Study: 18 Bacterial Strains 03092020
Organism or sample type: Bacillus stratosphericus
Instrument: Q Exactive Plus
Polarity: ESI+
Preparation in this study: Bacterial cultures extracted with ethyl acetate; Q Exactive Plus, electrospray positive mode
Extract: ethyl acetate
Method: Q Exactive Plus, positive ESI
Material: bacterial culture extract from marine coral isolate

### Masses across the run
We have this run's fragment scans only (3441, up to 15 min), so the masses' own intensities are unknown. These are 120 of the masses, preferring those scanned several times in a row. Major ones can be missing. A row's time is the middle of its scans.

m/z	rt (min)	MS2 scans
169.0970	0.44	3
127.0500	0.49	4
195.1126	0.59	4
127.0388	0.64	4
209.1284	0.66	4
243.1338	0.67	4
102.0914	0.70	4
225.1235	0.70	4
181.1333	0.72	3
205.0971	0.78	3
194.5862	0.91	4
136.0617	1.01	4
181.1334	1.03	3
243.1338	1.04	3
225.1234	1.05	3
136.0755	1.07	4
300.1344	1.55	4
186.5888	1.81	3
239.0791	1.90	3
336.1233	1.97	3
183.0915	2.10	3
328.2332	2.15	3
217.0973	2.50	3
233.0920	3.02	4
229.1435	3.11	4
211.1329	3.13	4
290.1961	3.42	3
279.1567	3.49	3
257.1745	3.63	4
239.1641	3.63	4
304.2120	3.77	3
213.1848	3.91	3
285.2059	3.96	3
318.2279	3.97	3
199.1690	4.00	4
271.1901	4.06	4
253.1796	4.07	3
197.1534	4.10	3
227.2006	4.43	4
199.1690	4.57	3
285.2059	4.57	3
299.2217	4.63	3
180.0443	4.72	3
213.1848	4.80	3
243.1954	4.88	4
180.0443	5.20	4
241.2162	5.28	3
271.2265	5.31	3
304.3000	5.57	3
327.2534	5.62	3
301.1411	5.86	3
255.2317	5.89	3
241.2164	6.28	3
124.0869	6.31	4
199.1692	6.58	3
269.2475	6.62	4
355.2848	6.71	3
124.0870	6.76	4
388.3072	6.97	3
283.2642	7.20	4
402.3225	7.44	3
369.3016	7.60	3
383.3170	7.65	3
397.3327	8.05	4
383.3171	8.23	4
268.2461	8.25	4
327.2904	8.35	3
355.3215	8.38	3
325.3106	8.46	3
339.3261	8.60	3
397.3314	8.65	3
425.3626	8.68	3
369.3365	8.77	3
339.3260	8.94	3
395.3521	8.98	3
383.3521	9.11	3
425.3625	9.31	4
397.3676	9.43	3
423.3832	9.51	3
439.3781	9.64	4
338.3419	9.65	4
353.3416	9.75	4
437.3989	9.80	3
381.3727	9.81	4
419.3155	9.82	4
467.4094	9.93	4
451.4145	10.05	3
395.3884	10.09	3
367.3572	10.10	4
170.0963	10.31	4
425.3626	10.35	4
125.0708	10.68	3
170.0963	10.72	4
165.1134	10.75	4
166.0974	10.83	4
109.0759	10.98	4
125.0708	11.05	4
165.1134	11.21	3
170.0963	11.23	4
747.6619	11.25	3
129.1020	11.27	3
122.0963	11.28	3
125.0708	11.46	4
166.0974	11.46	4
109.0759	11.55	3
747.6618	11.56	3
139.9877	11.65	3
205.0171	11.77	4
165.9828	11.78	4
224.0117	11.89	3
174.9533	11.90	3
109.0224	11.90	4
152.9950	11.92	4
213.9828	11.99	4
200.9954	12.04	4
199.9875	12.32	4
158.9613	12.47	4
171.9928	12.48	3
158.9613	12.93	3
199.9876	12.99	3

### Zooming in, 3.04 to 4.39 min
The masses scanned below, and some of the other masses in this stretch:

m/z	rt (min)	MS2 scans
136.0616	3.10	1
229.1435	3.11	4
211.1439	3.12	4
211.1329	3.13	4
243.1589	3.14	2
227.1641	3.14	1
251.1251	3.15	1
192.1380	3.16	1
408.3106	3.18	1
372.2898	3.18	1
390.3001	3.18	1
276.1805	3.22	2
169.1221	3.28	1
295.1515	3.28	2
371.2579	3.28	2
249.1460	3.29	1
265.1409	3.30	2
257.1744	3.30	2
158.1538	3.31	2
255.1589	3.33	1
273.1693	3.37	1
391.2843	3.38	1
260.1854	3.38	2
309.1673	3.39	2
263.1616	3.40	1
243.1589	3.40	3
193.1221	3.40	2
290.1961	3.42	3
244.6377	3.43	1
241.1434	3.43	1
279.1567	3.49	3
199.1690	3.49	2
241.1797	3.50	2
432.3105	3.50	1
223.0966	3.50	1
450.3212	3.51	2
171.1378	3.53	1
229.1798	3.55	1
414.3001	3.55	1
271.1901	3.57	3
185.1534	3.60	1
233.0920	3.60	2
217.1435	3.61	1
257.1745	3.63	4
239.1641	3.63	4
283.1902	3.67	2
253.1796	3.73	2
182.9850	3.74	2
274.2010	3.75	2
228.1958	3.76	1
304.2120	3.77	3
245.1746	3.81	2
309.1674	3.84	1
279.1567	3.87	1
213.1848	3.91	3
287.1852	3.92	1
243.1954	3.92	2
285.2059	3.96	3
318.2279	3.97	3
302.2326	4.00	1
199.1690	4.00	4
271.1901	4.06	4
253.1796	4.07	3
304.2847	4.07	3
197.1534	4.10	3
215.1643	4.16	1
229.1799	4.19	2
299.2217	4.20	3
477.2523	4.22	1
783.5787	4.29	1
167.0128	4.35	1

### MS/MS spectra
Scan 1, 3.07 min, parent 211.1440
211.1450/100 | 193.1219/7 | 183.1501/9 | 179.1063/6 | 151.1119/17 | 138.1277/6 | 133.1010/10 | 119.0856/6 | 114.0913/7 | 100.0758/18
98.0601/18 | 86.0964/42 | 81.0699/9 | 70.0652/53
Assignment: Peaks explained: 98.0601 C5H8NO+, 86.0964 C5H12N+, 70.0652 C4H8N+. [M+H]+ of C11H18N2O2; a weak lead is Cyclo(proline-leucine), CC(C)CC1NC(=O)C2CCCN2C1=O or something close to it. Estimated probability 0.60.
Chance of each structure for C11H18N2O2 [M+H]+: Cyclo(proline-leucine), CC(C)CC1NC(=O)C2CCCN2C1=O 0.18 | none of these 0.82

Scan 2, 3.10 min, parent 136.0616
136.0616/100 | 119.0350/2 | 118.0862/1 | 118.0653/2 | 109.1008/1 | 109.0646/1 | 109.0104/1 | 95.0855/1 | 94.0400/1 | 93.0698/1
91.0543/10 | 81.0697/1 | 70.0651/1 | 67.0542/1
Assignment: Fragment formulas: 119.0350 C5H3N4+, 94.0400 C4H4N3+. Composition C5H6N5+; not identified further.

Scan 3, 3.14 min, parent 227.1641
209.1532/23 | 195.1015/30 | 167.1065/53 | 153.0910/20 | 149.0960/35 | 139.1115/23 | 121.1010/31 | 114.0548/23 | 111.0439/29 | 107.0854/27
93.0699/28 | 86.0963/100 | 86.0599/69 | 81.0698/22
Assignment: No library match. No formula scored well. Losses from the precursor: H2O to 209.1532. Fragments with one fitting formula: 121.1010 C9H13+, 107.0854 C8H11+, 93.0699 C7H9+, 81.0698 C6H9+.

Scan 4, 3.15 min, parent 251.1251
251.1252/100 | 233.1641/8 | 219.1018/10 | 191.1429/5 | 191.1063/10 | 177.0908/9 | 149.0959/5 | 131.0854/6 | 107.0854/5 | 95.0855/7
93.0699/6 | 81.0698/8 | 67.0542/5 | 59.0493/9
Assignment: Assigned ions: 191.1063 C12H15O2+, 177.0908 C11H13O2+, 59.0493 C3H7O+. Ion C12H20NaO4+, likely [M+Na]+ of C12H20O4; structure open. Estimated probability 0.84.

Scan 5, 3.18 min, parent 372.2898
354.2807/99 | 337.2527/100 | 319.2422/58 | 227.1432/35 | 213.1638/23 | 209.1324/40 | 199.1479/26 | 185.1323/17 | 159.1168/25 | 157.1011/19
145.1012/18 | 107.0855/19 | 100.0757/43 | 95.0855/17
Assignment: Assigned product ions: 354.2807 C24H36NO+, 337.2527 C24H33O+, 319.2422 C24H31+, 227.1432 C16H19O+, 199.1479 C15H19+, 100.0757 C5H10NO+. [M+H-2H2O]+ of C24H41NO4; a weak lead is CC(CCC(N)=O)C1CCC2C3C(O)CC4CC(O)CCC4(C)C3CC(O)C12C or something close to it. Estimated probability 0.52. Likely class: Steroids and steroid derivatives.
Chance of each structure for C24H41NO4 [M+H-2H2O]+: CC(CCC(N)=O)C1CCC2C3C(O)CC4CC(O)CCC4(C)C3CC(O)C12C 0.38 | none of these 0.62

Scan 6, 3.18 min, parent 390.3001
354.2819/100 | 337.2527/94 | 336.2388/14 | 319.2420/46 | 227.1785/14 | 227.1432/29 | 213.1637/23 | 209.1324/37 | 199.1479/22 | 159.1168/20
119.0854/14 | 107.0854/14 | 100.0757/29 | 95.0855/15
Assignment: Comes out with scan 5, and together they fit one molecule, C24H41NO4, as [M+H-2H2O]+ there and [M+H-H2O]+ here. That would make the ion C24H40NO3+.

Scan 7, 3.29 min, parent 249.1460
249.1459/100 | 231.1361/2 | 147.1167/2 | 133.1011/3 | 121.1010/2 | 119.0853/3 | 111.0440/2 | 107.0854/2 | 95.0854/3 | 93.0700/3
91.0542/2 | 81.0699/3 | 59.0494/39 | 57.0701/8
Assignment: Ion C13H22NaO3+, likely [M+Na]+ of C13H22O3; structure open. Another ion of the same compound would help confirm this. Estimated probability 0.82.

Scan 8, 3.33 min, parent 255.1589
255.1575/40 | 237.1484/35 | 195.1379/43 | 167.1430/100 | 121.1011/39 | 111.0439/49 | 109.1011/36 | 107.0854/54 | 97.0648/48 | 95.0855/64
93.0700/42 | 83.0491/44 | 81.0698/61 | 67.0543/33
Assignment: Composition C14H23O4+; not identified further. A better scan would help confirm this. Estimated probability 0.96.

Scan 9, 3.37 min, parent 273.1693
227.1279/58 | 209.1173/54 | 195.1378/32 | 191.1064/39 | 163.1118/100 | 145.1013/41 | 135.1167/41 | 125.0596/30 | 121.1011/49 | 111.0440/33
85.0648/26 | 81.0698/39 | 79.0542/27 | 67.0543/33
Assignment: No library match. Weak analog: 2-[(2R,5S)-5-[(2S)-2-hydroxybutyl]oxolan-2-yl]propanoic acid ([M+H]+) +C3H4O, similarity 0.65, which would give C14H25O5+. Candidate ion formulas, none certain: C14H25O5+ 0.87. Top candidate: [M+H]+ of C14H24O5. Assuming C14H25O5+: assigned ions: 227.1279 C12H19O4+, 209.1173 C12H17O3+, 163.1118 C11H15O+. Losses from the precursor: C2H6O to 227.1279.

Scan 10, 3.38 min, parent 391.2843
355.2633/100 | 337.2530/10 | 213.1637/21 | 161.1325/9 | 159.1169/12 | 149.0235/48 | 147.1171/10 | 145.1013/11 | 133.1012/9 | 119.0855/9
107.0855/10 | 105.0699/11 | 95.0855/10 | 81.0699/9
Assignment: [M+H]+ of C24H38O4; probably 12-Ketolithocholic acid, CC(CCC(=O)O)C1CCC2C3CCC4CC(O)CCC4(C)C3CC(=O)C12C or a near isomer. Estimated probability 0.74. Likely class: Steroids and steroid derivatives.
Chance of each structure for C24H38O4 [M+H]+: 12-Ketolithocholic acid, CC(CCC(=O)O)C1CCC2C3CCC4CC(O)CCC4(C)C3CC(=O)C12C 0.28 | 3beta-Hydroxy-11-oxo-5beta-cholan-24-oic Acid, CC(CCC(=O)O)C1CCC2C3CCC4CC(O)CCC4(C)C3C(=O)CC12C 0.12 | 3alpha,7beta-Dihydroxy-5beta-chol-22-en-24-oic Acid, CC(C=CC(=O)O)C1CCC2C3C(O)CC4CC(O)CCC4(C)C3CCC12C 0.06 | 7beta-Hydroxy-12-oxo-5beta-cholan-24-oic Acid, CC(CCC(=O)O)C1CCC2C3C(O)CC4CCCCC4(C)C3CC(=O)C12C 0.05 | none of these 0.49

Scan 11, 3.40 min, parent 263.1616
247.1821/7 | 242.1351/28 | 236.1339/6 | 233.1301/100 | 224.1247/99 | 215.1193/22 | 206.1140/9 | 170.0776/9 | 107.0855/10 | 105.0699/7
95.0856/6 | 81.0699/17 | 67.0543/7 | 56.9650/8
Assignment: Best ion formula, uncertain: C14H24NaO3+. Another ion of the same compound would help confirm this. Much of the strong signal is not assigned to this ion.

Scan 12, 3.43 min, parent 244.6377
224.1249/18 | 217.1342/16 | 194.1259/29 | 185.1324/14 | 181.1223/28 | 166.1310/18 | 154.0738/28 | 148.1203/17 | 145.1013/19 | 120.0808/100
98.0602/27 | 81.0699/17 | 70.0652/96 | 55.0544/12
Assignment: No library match. No formula scored well.

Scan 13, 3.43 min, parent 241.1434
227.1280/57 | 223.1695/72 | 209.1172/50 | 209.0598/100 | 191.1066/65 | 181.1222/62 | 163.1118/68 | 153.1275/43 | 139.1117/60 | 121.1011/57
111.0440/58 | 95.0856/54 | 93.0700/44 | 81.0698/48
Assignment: Fragment formulas: 191.1066 C12H15O2+, 181.1222 C11H17O2+, 163.1118 C11H15O+. Composition C13H21O4+; not identified further. Estimated probability 0.99.

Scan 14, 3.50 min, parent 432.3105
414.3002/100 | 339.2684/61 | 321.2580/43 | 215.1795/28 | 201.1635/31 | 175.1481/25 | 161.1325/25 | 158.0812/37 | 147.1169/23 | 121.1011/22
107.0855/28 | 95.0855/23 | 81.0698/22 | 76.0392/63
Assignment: Losses: H2O (water) to 414.3002. [M+H-H2O]+ of Glycoursodeoxycholic acid (C26H43NO5); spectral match. CC(CCC(=O)NCC(=O)O)C1CCC2C3C(O)CC4CC(O)CCC4(C)C3CCC12C A positional isomer or stereoisomer could give the same spectrum. Class: Lipids and lipid-like molecules > Steroids and steroid derivatives.

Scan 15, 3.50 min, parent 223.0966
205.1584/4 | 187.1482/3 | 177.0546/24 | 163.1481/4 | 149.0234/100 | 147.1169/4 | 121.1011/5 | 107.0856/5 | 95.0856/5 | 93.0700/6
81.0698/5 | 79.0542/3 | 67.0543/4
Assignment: Assigned ions: 177.0546 C10H9O3+, 149.0234 C8H5O3+, 121.1011 C9H13+, 93.0700 C7H9+. [M+H]+ of C12H14O4; a weak lead is Diethyl phthalate, CCOC(=O)c1ccccc1C(=O)OCC or something close to it. Estimated probability 0.58.
Chance of each structure for C12H14O4 [M+H]+: Diethyl phthalate, CCOC(=O)c1ccccc1C(=O)OCC 0.45 | none of these 0.55

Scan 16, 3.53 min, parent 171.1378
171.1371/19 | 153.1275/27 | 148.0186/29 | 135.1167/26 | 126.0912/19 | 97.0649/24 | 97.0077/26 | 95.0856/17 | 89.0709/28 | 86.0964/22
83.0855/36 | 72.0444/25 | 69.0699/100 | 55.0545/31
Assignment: Peaks explained: 83.0855 C6H11+, 69.0699 C5H9+, 55.0545 C4H7+. Precursor ion composition C10H19O2+; no structure assigned.

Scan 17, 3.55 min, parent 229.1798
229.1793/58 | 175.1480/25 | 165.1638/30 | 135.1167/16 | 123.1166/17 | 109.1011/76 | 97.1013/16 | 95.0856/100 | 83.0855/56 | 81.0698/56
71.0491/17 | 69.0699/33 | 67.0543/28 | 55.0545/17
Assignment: Peaks explained: 165.1638 C12H21+, 109.1011 C8H13+, 95.0856 C7H11+, 83.0855 C6H11+, 81.0698 C6H9+, 69.0699 C5H9+. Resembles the [M+H-H2O]+ spectrum of Dodecanedioic acid (O=C(O)CCCCCCCCCCC(=O)O, m/z 213.1485); the precursor differs by +CH4. Ion formula C13H25O3+. The link is tentative.

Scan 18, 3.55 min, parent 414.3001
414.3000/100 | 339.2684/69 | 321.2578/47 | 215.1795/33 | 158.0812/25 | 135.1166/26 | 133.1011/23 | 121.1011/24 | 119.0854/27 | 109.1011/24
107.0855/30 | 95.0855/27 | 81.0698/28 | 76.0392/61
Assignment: Comes out with scan 14, and the two masses fit one molecule, C26H43NO5, as [M+H-H2O]+ there and [M+H-2H2O]+ here. So this ion is probably C26H40NO3+.

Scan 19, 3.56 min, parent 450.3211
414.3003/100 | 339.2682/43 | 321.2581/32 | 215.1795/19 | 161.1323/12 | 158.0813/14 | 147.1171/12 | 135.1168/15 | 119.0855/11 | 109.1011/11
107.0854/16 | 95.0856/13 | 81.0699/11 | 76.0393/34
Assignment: Appears at about the same time as scan 14, and the two masses fit one molecule, C26H43NO5, as [M+H-H2O]+ there and [M+H]+ here. Fragment formulas: 414.3003 C26H40NO3+, 339.2682 C24H35O+. Glycoursodeoxycholic acid, CC(CCC(=O)NCC(=O)O)C1CCC2C3C(O)CC4CC(O)CCC4(C)C3CCC12C or a close isomer (C26H43NO5, [M+H]+). Estimated probability 0.96. Likely class: Steroids and steroid derivatives.

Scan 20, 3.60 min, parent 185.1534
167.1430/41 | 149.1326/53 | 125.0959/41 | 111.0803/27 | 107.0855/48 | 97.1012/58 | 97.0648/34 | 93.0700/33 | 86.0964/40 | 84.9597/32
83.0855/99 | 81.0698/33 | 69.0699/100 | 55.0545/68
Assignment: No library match. No formula scored well. Losses from the precursor: H2O to 167.1430, 2 H2O to 149.1326. Fragments with one fitting formula: 125.0959 C8H13O+, 97.1012 C7H13+, 83.0855 C6H11+, 69.0699 C5H9+, 55.0545 C4H7+.

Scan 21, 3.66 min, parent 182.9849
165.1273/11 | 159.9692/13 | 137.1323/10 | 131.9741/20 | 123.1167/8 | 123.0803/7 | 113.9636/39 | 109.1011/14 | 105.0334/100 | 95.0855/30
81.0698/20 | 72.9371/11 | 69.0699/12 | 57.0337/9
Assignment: Reads as inorganic or metal-containing ion. A better scan would help confirm this. Estimated probability 0.78.

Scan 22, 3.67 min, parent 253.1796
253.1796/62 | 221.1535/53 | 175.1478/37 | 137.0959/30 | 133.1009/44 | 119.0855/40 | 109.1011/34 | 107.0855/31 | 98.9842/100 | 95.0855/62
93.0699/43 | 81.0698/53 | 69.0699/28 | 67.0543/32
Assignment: Assigned ions: 221.1535 C14H21O2+, 133.1009 C10H13+, 119.0855 C9H11+, 95.0855 C7H11+, 93.0699 C7H9+, 81.0698 C6H9+. Composition C15H25O3+; not identified further. Estimated probability 1.00.

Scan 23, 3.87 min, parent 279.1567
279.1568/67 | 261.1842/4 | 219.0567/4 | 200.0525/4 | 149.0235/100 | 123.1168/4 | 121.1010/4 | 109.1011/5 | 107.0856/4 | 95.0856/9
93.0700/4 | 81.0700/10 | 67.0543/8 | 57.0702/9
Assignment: Best ion formula, uncertain: C14H24NaO4+.

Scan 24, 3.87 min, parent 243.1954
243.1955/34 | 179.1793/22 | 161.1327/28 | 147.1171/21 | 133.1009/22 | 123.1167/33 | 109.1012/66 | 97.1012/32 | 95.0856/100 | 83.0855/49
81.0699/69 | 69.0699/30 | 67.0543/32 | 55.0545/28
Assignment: Assigned product ions: 123.1167 C9H15+, 109.1012 C8H13+, 97.1012 C7H13+, 95.0856 C7H11+, 83.0855 C6H11+, 81.0699 C6H9+. Ion C14H27O3+, likely [M+H]+ of C14H26O3; structure open. Estimated probability 0.89.

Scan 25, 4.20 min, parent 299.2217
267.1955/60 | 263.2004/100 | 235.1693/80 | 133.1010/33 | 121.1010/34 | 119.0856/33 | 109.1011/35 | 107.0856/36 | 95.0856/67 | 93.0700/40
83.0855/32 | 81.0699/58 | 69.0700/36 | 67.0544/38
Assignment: Fragment formulas: 263.2004 C17H27O2+, 235.1693 C15H23O2+, 95.0856 C7H11+. Tentatively the lipid FA 16:2;O2 methyl ester (C17H30O4, [M+H]+). Estimated probability 0.53.

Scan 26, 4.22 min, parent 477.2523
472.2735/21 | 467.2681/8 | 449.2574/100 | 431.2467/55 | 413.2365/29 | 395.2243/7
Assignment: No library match. Candidate ion formulas, none certain: C25H38N2O5P+ 0.26. Losses from the precursor: CO to 449.2574, CH2O2 to 431.2467, CH2O2 + H2O to 413.2365.

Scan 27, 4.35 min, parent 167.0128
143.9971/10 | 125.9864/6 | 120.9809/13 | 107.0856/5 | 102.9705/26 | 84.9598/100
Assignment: Reads as inorganic or metal-containing ion. Estimated probability 0.80.

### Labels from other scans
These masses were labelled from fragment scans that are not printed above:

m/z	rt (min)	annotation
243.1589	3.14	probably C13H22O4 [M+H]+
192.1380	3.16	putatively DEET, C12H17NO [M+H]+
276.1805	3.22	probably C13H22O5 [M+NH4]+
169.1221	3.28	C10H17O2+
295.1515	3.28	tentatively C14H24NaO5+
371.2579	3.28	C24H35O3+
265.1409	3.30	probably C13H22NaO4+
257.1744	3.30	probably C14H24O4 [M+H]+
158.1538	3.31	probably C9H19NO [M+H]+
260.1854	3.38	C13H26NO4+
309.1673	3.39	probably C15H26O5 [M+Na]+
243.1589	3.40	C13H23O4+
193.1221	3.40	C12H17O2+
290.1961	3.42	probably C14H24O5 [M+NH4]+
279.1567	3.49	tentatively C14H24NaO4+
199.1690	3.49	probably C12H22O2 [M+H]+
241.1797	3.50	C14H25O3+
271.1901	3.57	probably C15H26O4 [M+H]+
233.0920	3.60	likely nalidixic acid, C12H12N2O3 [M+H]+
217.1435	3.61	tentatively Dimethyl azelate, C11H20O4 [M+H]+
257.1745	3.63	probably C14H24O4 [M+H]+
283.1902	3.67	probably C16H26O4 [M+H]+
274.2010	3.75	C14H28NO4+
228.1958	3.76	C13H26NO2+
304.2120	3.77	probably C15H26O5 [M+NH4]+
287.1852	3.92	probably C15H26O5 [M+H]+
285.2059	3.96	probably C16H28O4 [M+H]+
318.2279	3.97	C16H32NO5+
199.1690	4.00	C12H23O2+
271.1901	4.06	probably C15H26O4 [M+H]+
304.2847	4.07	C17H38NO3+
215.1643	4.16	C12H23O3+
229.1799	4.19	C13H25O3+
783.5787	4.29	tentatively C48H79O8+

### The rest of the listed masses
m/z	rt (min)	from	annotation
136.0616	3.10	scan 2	probably C5H6N5+
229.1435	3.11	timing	probably [M+H]+ of the molecule that gives 251.1251 (C12H20O4)
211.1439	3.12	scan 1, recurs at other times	tentatively Cyclo(proline-leucine) or an isomer, C11H18N2O2 [M+H]+ (perhaps background, or a peak's tail)
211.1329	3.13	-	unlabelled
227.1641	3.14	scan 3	unlabelled
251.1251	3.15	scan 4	probably C12H20O4 [M+Na]+
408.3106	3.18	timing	probably [M+H]+ of the molecule that gives 372.2898 (C24H41NO4)
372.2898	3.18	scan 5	tentatively CC(CCC(N)=O)C1CCC2C3C(O)CC4CC(O)CCC4(C)C3CC(O)C12C or an isomer, C24H41NO4 [M+H-2H2O]+
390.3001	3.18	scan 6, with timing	probably [M+H-H2O]+ of the molecule that gives 372.2898 (C24H41NO4)
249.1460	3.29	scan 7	probably C13H22O3 [M+Na]+
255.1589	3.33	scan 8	probably C14H23O4+
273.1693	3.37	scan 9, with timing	probably [M+H]+ of the molecule that gives 290.1961 (C14H24O5)
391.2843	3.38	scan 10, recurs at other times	likely 12-Ketolithocholic acid or an isomer, C24H38O4 [M+H]+ (perhaps background, or a peak's tail)
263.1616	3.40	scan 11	tentatively C14H24NaO3+ (the spectrum may be mixed)
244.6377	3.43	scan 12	unlabelled
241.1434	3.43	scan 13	C13H21O4+
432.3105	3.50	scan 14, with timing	probably [M+H-H2O]+ of the molecule that gives 450.3212 (Glycoursodeoxycholic acid or an isomer)
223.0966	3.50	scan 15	tentatively Diethyl phthalate or an isomer, C12H14O4 [M+H]+, usually a lab contaminant
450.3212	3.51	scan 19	Glycoursodeoxycholic acid or an isomer, C26H43NO5 [M+H]+
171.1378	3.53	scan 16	C10H19O2+
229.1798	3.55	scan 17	C13H25O3+
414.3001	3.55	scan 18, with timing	probably [M+H-2H2O]+ of the molecule that gives 450.3212 (Glycoursodeoxycholic acid or an isomer)
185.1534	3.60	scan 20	unlabelled
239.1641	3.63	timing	probably [M+H-H2O]+ of the molecule that gives 257.1745 (C14H24O4)
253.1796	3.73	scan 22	C15H25O3+
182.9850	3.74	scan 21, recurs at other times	probably an inorganic or metal-containing ion (perhaps background, or a peak's tail)
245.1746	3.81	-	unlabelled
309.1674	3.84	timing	probably [M+Na]+ of the molecule that gives 287.1852 (C15H26O5)
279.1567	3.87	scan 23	tentatively C14H24NaO4+
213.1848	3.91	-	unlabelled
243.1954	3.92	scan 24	probably C14H26O3 [M+H]+
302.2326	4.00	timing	probably [M+NH4]+ of the molecule that gives 285.2059 (C16H28O4)
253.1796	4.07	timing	probably [M+H-H2O]+ of the molecule that gives 271.1901 (C15H26O4)
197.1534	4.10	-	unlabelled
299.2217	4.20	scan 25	tentatively FA 16:2;O2 methyl ester, C17H30O4 [M+H]+
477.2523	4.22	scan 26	unlabelled
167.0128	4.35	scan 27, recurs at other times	probably an inorganic or metal-containing ion (perhaps background, or a peak's tail)

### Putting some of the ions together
- At 3.15 min, 2 masses probably come from one molecule, C12H20O4: 251.1251 [M+Na]+ and 229.1435 [M+H]+.
- At 3.18 min, 3 masses probably come from one molecule, tentatively CC(CCC(N)=O)C1CCC2C3C(O)CC4CC(O)CCC4(C)C3CC(O)C12C or an isomer (C24H41NO4): 372.2898 [M+H-2H2O]+, 408.3106 [M+H]+ and 390.3001 [M+H-H2O]+.
- At 3.42 min, 2 masses probably come from one molecule, C14H24O5: 290.1961 [M+NH4]+ and 273.1693 [M+H]+.
- At 3.51 min, 3 masses probably come from one molecule, Glycoursodeoxycholic acid or an isomer (C26H43NO5): 450.3212 [M+H]+, 432.3105 [M+H-H2O]+ and 414.3001 [M+H-2H2O]+.
- At 3.63 min, 2 masses probably come from one molecule, C14H24O4: 257.1745 [M+H]+ and 239.1641 [M+H-H2O]+.
- At 3.92 min, 2 masses probably come from one molecule, C15H26O5: 287.1852 [M+H]+ and 309.1674 [M+Na]+.
- At 3.96 min, 2 masses probably come from one molecule, C16H28O4: 285.2059 [M+H]+ and 302.2326 [M+NH4]+.
- At 4.06 min, 2 masses probably come from one molecule, C15H26O4: 271.1901 [M+H]+ and 253.1796 [M+H-H2O]+.